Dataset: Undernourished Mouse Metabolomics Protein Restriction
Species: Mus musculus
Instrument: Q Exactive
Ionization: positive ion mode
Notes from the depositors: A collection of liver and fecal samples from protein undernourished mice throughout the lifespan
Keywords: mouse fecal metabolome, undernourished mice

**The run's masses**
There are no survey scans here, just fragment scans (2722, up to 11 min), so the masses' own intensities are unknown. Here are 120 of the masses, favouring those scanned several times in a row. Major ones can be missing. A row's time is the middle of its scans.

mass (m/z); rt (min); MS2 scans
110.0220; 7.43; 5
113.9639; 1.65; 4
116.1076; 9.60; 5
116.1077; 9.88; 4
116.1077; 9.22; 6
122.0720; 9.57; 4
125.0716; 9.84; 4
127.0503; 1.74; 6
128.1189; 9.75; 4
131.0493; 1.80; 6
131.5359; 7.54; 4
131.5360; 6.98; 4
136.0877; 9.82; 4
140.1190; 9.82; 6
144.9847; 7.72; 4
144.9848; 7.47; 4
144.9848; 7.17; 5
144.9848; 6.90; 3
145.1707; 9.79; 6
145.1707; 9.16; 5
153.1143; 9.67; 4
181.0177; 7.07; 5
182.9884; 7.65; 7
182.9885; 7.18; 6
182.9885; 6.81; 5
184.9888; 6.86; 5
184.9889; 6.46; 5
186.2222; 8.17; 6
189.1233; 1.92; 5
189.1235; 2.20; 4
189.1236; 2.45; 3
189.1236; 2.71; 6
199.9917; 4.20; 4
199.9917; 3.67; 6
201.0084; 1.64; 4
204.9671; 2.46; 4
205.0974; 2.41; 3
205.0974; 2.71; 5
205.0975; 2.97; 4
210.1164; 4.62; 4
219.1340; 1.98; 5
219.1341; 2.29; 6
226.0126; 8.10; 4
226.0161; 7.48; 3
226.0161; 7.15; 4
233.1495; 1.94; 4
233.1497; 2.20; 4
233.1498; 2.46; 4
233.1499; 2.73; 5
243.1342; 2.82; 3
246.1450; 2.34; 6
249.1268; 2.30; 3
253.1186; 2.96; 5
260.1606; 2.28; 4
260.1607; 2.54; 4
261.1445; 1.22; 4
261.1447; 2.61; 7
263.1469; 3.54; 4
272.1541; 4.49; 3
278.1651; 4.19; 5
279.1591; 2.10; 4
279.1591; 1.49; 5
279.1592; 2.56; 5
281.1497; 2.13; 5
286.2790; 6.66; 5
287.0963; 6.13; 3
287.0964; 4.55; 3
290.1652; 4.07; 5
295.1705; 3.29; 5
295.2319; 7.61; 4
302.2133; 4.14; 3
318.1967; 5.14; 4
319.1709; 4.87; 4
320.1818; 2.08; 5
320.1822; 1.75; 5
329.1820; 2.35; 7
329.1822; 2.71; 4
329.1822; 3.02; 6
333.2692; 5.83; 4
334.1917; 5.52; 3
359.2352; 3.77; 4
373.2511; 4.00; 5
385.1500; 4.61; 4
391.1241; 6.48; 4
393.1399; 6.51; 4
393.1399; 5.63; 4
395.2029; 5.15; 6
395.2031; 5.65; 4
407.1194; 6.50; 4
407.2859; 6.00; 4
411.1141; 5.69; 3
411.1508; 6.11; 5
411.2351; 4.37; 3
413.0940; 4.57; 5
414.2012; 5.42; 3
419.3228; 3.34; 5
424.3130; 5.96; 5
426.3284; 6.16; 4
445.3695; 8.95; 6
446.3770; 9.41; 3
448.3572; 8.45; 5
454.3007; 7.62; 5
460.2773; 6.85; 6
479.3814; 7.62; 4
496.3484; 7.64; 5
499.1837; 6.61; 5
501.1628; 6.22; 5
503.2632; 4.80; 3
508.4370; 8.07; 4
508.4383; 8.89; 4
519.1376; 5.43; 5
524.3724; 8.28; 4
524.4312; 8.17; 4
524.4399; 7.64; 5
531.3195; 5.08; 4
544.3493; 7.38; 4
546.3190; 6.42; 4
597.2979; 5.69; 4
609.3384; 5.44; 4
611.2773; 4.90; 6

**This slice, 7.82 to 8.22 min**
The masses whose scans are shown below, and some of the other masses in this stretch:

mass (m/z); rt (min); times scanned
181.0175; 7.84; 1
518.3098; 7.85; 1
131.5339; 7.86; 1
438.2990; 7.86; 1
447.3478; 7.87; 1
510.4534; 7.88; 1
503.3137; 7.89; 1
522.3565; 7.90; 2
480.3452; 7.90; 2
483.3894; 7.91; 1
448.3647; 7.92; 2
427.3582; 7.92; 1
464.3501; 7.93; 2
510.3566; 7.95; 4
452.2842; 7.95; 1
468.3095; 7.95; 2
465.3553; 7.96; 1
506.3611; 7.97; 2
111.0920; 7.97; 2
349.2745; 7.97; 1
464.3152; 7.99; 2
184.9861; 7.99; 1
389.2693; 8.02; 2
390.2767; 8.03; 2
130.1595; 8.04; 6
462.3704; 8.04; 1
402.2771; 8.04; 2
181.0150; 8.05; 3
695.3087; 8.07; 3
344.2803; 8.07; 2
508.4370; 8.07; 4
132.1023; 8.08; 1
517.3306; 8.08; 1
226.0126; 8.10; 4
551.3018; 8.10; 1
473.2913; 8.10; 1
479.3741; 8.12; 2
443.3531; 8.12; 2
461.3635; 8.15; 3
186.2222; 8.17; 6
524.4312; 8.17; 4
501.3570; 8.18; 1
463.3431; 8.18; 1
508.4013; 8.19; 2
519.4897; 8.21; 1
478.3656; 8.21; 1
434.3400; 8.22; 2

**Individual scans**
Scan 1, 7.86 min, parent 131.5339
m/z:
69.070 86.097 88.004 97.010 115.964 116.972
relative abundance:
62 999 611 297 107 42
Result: Not annotated.

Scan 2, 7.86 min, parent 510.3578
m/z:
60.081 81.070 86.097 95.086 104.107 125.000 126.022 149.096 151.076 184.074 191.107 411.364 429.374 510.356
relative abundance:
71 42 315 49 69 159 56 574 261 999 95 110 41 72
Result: Lipid: LPC 17:0 (C25H52NO7P, [M+H]+). Branching and the place of the chain on the backbone are not determined.
Annotated peaks:
510.356 C25H53NO7P+ (precursor)
191.107 C12H15O2+
184.074 C5H15NO4P+
151.076 C9H11O2+
149.096 C10H13O+
125.000 C2H6O4P+
104.107 C5H14NO+
95.086 C7H11+
86.097 C5H12N+
81.070 C6H9+
60.081 C3H10N+

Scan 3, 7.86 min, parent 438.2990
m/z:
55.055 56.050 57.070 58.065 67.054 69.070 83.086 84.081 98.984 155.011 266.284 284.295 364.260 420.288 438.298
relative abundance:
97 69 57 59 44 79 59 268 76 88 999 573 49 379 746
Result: Level 3: C21H44NO6P | [M+H]+ | LPE O-16:1 or isomer.
Annotated peaks:
438.298 C21H45NO6P+ (precursor)
420.288 C21H43NO5P+
364.260 C18H39NO4P+
284.295 C18H38NO+
266.284 C18H36N+
155.011 C3H8O5P+
98.984 H4O4P+
84.081 C5H10N+
83.086 C6H11+

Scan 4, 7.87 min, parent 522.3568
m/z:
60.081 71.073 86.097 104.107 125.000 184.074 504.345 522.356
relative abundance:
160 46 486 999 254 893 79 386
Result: Level 3: LPC 18:1 | C26H52NO7P | [M+H]+. Double-bond position and branching are not determined.
Annotated peaks:
522.356 C26H53NO7P+ (precursor)
504.345 C26H51NO6P+
184.074 C5H15NO4P+
125.000 C2H6O4P+
104.107 C5H14NO+
86.097 C5H12N+
60.081 C3H10N+

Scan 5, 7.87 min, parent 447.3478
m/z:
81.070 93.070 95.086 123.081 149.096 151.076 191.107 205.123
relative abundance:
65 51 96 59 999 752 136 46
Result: Composition C28H47O4+; not identified further. Estimated probability 0.92.
Structure candidates for C28H46O4 [M+H]+, most likely first:
13'-Carboxy-gamma-tocopherol, Cc1c(O)cc2c(c1C)OC(C)(CCCC(C)CCCC(C)CCCC(C)C(=O)O)CC2 45%
COc1cc(C)c2c(c1)CCC(C)(CCCC(C)CCCC(C)CCCC(C)C(=O)O)O2 5%
something else 50%
Annotated peaks:
205.123 C13H17O2+
191.107 C12H15O2+
151.076 C9H11O2+
149.096 C10H13O+
123.081 C8H11O+
95.086 C7H11+
93.070 C7H9+
81.070 C6H9+

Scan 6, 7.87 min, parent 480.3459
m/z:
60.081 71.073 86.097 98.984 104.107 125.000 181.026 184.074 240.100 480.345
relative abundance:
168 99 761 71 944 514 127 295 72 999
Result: Composition C24H51NO6P+; not identified further. Estimated probability 1.00.
Annotated peaks:
480.345 C24H51NO6P+ (precursor)
240.100 C8H19NO5P+
184.074 C5H15NO4P+
181.026 C5H10O5P+
125.000 C2H6O4P+
104.107 C5H14NO+
98.984 H4O4P+
86.097 C5H12N+
60.081 C3H10N+

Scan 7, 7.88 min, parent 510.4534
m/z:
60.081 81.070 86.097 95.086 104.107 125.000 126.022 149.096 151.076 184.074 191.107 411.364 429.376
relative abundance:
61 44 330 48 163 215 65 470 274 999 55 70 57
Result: Formula candidates: C31H60NO4+, score 0.67. Assuming C31H60NO4+: fragments: 429.376 C29H49O2+, 411.364 C29H47O+, 191.107 C12H15O2+, 151.076 C9H11O2+, 149.096 C10H13O+, 104.107 C5H14NO+, 95.086 C7H11+, 86.097 C5H12N+, 81.070 C6H9+, 60.081 C3H10N+.

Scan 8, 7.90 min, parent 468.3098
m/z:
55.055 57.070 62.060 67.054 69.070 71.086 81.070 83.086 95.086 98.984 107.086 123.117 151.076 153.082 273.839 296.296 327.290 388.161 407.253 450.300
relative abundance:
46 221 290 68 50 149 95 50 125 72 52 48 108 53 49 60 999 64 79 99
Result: lysophosphatidylethanolamine; LPE 17:0; C22H46NO7P; [M+H]+.
Annotated peaks:
450.300 C22H45NO6P+
407.253 C20H40O6P+
327.290 C20H39O3+
296.296 C19H38NO+
151.076 C9H11O2+
123.117 C9H15+
107.086 C8H11+
98.984 H4O4P+
95.086 C7H11+
83.086 C6H11+
81.070 C6H9+
71.086 C5H11+
69.070 C5H9+
67.054 C5H7+
62.060 C2H8NO+
57.070 C4H9+
55.055 C4H7+

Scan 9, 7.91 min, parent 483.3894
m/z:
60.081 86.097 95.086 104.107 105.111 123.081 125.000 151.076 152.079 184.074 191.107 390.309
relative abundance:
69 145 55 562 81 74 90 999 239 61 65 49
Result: Small ions: 104.107 C5H14NO+, 95.086 C7H11+, 86.097 C5H12N+, 60.081 C3H10N+. Possible markers: 104.107 (choline).

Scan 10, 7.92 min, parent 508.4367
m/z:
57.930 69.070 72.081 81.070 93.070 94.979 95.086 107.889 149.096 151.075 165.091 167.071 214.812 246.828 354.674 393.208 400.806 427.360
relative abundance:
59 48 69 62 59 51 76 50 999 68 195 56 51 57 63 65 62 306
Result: Composition C31H58NO4+; not identified further. Estimated probability 0.93. Class: Prenol lipids.
Annotated peaks:
427.360 C29H47O2+
167.071 C9H11O3+
165.091 C10H13O2+
151.075 C9H11O2+
149.096 C10H13O+
95.086 C7H11+
93.070 C7H9+
81.070 C6H9+
69.070 C5H9+

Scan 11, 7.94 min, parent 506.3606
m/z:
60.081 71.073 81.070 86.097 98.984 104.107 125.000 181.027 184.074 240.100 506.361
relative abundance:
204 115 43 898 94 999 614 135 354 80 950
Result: Likely formula C26H52NO6P ([M+H]+, ion C26H53NO6P+). Estimated probability 0.94.
Annotated peaks:
506.361 C26H53NO6P+ (precursor)
240.100 C8H19NO5P+
184.074 C5H15NO4P+
181.027 C5H10O5P+
125.000 C2H6O4P+
104.107 C5H14NO+
98.984 H4O4P+
86.097 C5H12N+
81.070 C6H9+
60.081 C3H10N+

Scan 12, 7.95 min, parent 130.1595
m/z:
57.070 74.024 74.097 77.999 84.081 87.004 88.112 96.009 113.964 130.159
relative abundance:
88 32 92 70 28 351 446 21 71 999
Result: Composition C8H20N+; not identified further. Possibly formed in the source. Estimated probability 1.00.
Annotated peaks:
130.159 C8H20N+ (precursor)
88.112 C5H14N+
74.097 C4H12N+
57.070 C4H9+

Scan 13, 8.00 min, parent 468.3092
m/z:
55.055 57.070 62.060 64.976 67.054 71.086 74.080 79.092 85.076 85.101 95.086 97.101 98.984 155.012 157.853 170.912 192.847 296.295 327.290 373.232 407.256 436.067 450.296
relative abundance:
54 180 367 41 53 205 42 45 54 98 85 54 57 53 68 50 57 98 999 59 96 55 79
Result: LPE 17:0, C22H46NO7P, [M+H]+; lysophosphatidylethanolamine by its class-specific fragments.
Annotated peaks:
450.296 C22H45NO6P+
407.256 C20H40O6P+
373.232 C16H38O7P+
327.290 C20H39O3+
296.295 C19H38NO+
98.984 H4O4P+
97.101 C7H13+
95.086 C7H11+
85.101 C6H13+
71.086 C5H11+
67.054 C5H7+
62.060 C2H8NO+
57.070 C4H9+
55.055 C4H7+

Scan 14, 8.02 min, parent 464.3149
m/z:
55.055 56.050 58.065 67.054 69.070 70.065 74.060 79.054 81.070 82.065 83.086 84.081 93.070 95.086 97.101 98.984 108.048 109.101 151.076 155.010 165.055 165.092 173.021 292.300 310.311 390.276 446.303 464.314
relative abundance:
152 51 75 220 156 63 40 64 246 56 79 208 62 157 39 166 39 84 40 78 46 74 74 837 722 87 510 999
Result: C23H46NO6P, [M+H]+: LPE O-18:2 or an isomer (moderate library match).
Annotated peaks:
464.314 C23H47NO6P+ (precursor)
446.303 C23H45NO5P+
390.276 C20H41NO4P+
310.311 C20H40NO+
292.300 C20H38N+
173.021 C3H10O6P+
155.010 C3H8O5P+
109.101 C8H13+
98.984 H4O4P+
97.101 C7H13+
95.086 C7H11+
93.070 C7H9+
84.081 C5H10N+
83.086 C6H11+
82.065 C5H8N+
81.070 C6H9+
79.054 C6H7+
70.065 C4H8N+

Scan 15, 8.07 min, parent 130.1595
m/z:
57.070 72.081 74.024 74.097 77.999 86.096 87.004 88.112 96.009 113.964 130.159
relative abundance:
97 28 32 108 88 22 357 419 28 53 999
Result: Composition C8H20N+; not identified further. Possibly formed in the source. Estimated probability 1.00.
Annotated peaks:
130.159 C8H20N+ (precursor)
88.112 C5H14N+
86.096 C5H12N+
74.097 C4H12N+
72.081 C4H10N+
57.070 C4H9+

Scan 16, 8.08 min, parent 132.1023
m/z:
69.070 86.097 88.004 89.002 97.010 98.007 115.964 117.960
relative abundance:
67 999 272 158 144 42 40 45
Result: Likely formula C6H13NO2 ([M+H]+, ion C6H14NO2+). Estimated probability 1.00.
Structure candidates for C6H13NO2 [M+H]+, most likely first:
Leucine, CC(C)CC(N)C(=O)O 13%
Isoleucine, CCC(C)C(N)C(=O)O 6%
Norleucine, CCCCC(N)C(=O)O 4%
something else 77%
Annotated peaks:
86.097 C5H12N+
69.070 C5H9+

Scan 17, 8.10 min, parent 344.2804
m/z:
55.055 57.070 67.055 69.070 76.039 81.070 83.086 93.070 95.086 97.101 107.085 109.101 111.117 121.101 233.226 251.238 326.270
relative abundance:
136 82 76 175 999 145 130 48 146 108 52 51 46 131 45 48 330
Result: Composition C19H38NO4+; not identified further. Estimated probability 1.00. Class: Carboxylic acids and derivatives.
Annotated peaks:
326.270 C19H36NO3+
251.238 C17H31O+
233.226 C17H29+
121.101 C9H13+
111.117 C8H15+
109.101 C8H13+
107.085 C8H11+
97.101 C7H13+
95.086 C7H11+
93.070 C7H9+
83.086 C6H11+
81.070 C6H9+
76.039 C2H6NO2+
69.070 C5H9+
67.055 C5H7+
57.070 C4H9+
55.055 C4H7+

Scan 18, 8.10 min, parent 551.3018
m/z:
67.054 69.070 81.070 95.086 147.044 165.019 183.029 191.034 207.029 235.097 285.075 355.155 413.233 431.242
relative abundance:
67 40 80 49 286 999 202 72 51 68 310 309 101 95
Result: Small ions: 81.070 C6H9+, 67.054 C5H7+. Formula candidates: C33H43O7+, score 0.17.

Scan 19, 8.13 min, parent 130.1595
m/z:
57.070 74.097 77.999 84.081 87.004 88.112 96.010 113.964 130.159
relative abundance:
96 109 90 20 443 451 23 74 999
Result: Composition C8H20N+; not identified further. Estimated probability 1.00. Class: Organonitrogen compounds. Possibly formed in the source.
Annotated peaks:
130.159 C8H20N+ (precursor)
88.112 C5H14N+
74.097 C4H12N+
57.070 C4H9+

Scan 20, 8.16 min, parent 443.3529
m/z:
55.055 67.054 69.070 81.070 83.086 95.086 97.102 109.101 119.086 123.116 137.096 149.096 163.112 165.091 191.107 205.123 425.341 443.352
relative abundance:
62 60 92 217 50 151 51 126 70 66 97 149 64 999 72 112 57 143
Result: Composition C29H47O3+; not identified further. Estimated probability 1.00.
Annotated peaks:
443.352 C29H47O3+ (precursor)
425.341 C29H45O2+
205.123 C13H17O2+
191.107 C12H15O2+
165.091 C10H13O2+
163.112 C11H15O+
149.096 C10H13O+
137.096 C9H13O+
123.116 C9H15+
119.086 C9H11+
109.101 C8H13+
97.102 C7H13+
95.086 C7H11+
83.086 C6H11+
81.070 C6H9+
69.070 C5H9+
67.054 C5H7+
55.055 C4H7+

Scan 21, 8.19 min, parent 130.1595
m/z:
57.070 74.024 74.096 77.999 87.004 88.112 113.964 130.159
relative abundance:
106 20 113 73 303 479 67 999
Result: Composition C8H20N+; not identified further. Estimated probability 1.00. Class: Organonitrogen compounds. Possibly formed in the source.
Annotated peaks:
130.159 C8H20N+ (precursor)
88.112 C5H14N+
74.096 C4H12N+
57.070 C4H9+

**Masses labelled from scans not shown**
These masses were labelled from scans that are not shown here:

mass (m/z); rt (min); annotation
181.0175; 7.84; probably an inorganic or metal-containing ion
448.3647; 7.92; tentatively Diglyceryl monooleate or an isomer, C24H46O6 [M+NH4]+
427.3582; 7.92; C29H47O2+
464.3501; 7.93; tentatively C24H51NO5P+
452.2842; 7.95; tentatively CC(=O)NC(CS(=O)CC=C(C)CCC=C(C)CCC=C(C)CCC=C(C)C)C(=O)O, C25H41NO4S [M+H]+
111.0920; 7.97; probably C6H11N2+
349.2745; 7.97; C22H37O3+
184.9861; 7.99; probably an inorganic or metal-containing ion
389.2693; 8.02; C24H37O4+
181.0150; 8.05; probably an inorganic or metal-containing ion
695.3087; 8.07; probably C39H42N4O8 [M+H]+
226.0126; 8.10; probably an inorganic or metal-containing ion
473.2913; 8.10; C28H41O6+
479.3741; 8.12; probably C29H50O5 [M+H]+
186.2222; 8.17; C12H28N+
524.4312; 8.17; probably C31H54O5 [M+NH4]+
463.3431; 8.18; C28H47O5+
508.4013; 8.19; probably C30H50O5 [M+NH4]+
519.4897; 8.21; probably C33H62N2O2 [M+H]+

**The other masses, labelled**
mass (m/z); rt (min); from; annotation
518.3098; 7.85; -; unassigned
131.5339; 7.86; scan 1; unassigned
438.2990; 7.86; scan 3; tentatively LPE O-16:1 or an isomer, C21H44NO6P [M+H]+
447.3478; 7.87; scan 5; C28H47O4+
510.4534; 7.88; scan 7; unassigned
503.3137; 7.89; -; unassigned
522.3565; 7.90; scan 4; LPC 18:1, C26H52NO7P [M+H]+
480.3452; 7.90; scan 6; C24H51NO6P+
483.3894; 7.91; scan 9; unassigned
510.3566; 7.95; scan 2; LPC 17:0, C25H52NO7P [M+H]+
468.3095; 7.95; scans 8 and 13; LPE 17:0, C22H46NO7P [M+H]+
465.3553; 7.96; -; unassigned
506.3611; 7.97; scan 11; probably C26H52NO6P [M+H]+
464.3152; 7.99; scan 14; tentatively LPE O-18:2 or an isomer, C23H46NO6P [M+H]+
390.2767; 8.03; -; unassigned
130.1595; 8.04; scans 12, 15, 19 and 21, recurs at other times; C8H20N+ (perhaps background, or a peak's tail)
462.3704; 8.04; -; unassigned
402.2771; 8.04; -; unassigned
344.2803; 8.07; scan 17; C19H38NO4+
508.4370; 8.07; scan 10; C31H58NO4+
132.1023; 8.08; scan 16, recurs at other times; probably C6H13NO2 [M+H]+ (perhaps background, or a peak's tail)
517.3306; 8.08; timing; probably [M+K]+ of the molecule that gives 479.3741 (C29H50O5)
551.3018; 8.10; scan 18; unassigned
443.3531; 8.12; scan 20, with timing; probably [M+H-2H2O]+ of the molecule that gives 479.3741 (C29H50O5)
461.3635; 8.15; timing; probably [M+H-H2O]+ of the molecule that gives 479.3741 (C29H50O5)
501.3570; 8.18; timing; probably [M+Na]+ of the molecule that gives 479.3741 (C29H50O5)
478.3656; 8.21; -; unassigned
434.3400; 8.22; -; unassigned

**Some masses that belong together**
- At 8.12 min, 5 masses probably come from one molecule, C29H50O5: 479.3741 [M+H]+, 501.3570 [M+Na]+, 517.3306 [M+K]+, 461.3635 [M+H-H2O]+ and 443.3531 [M+H-2H2O]+.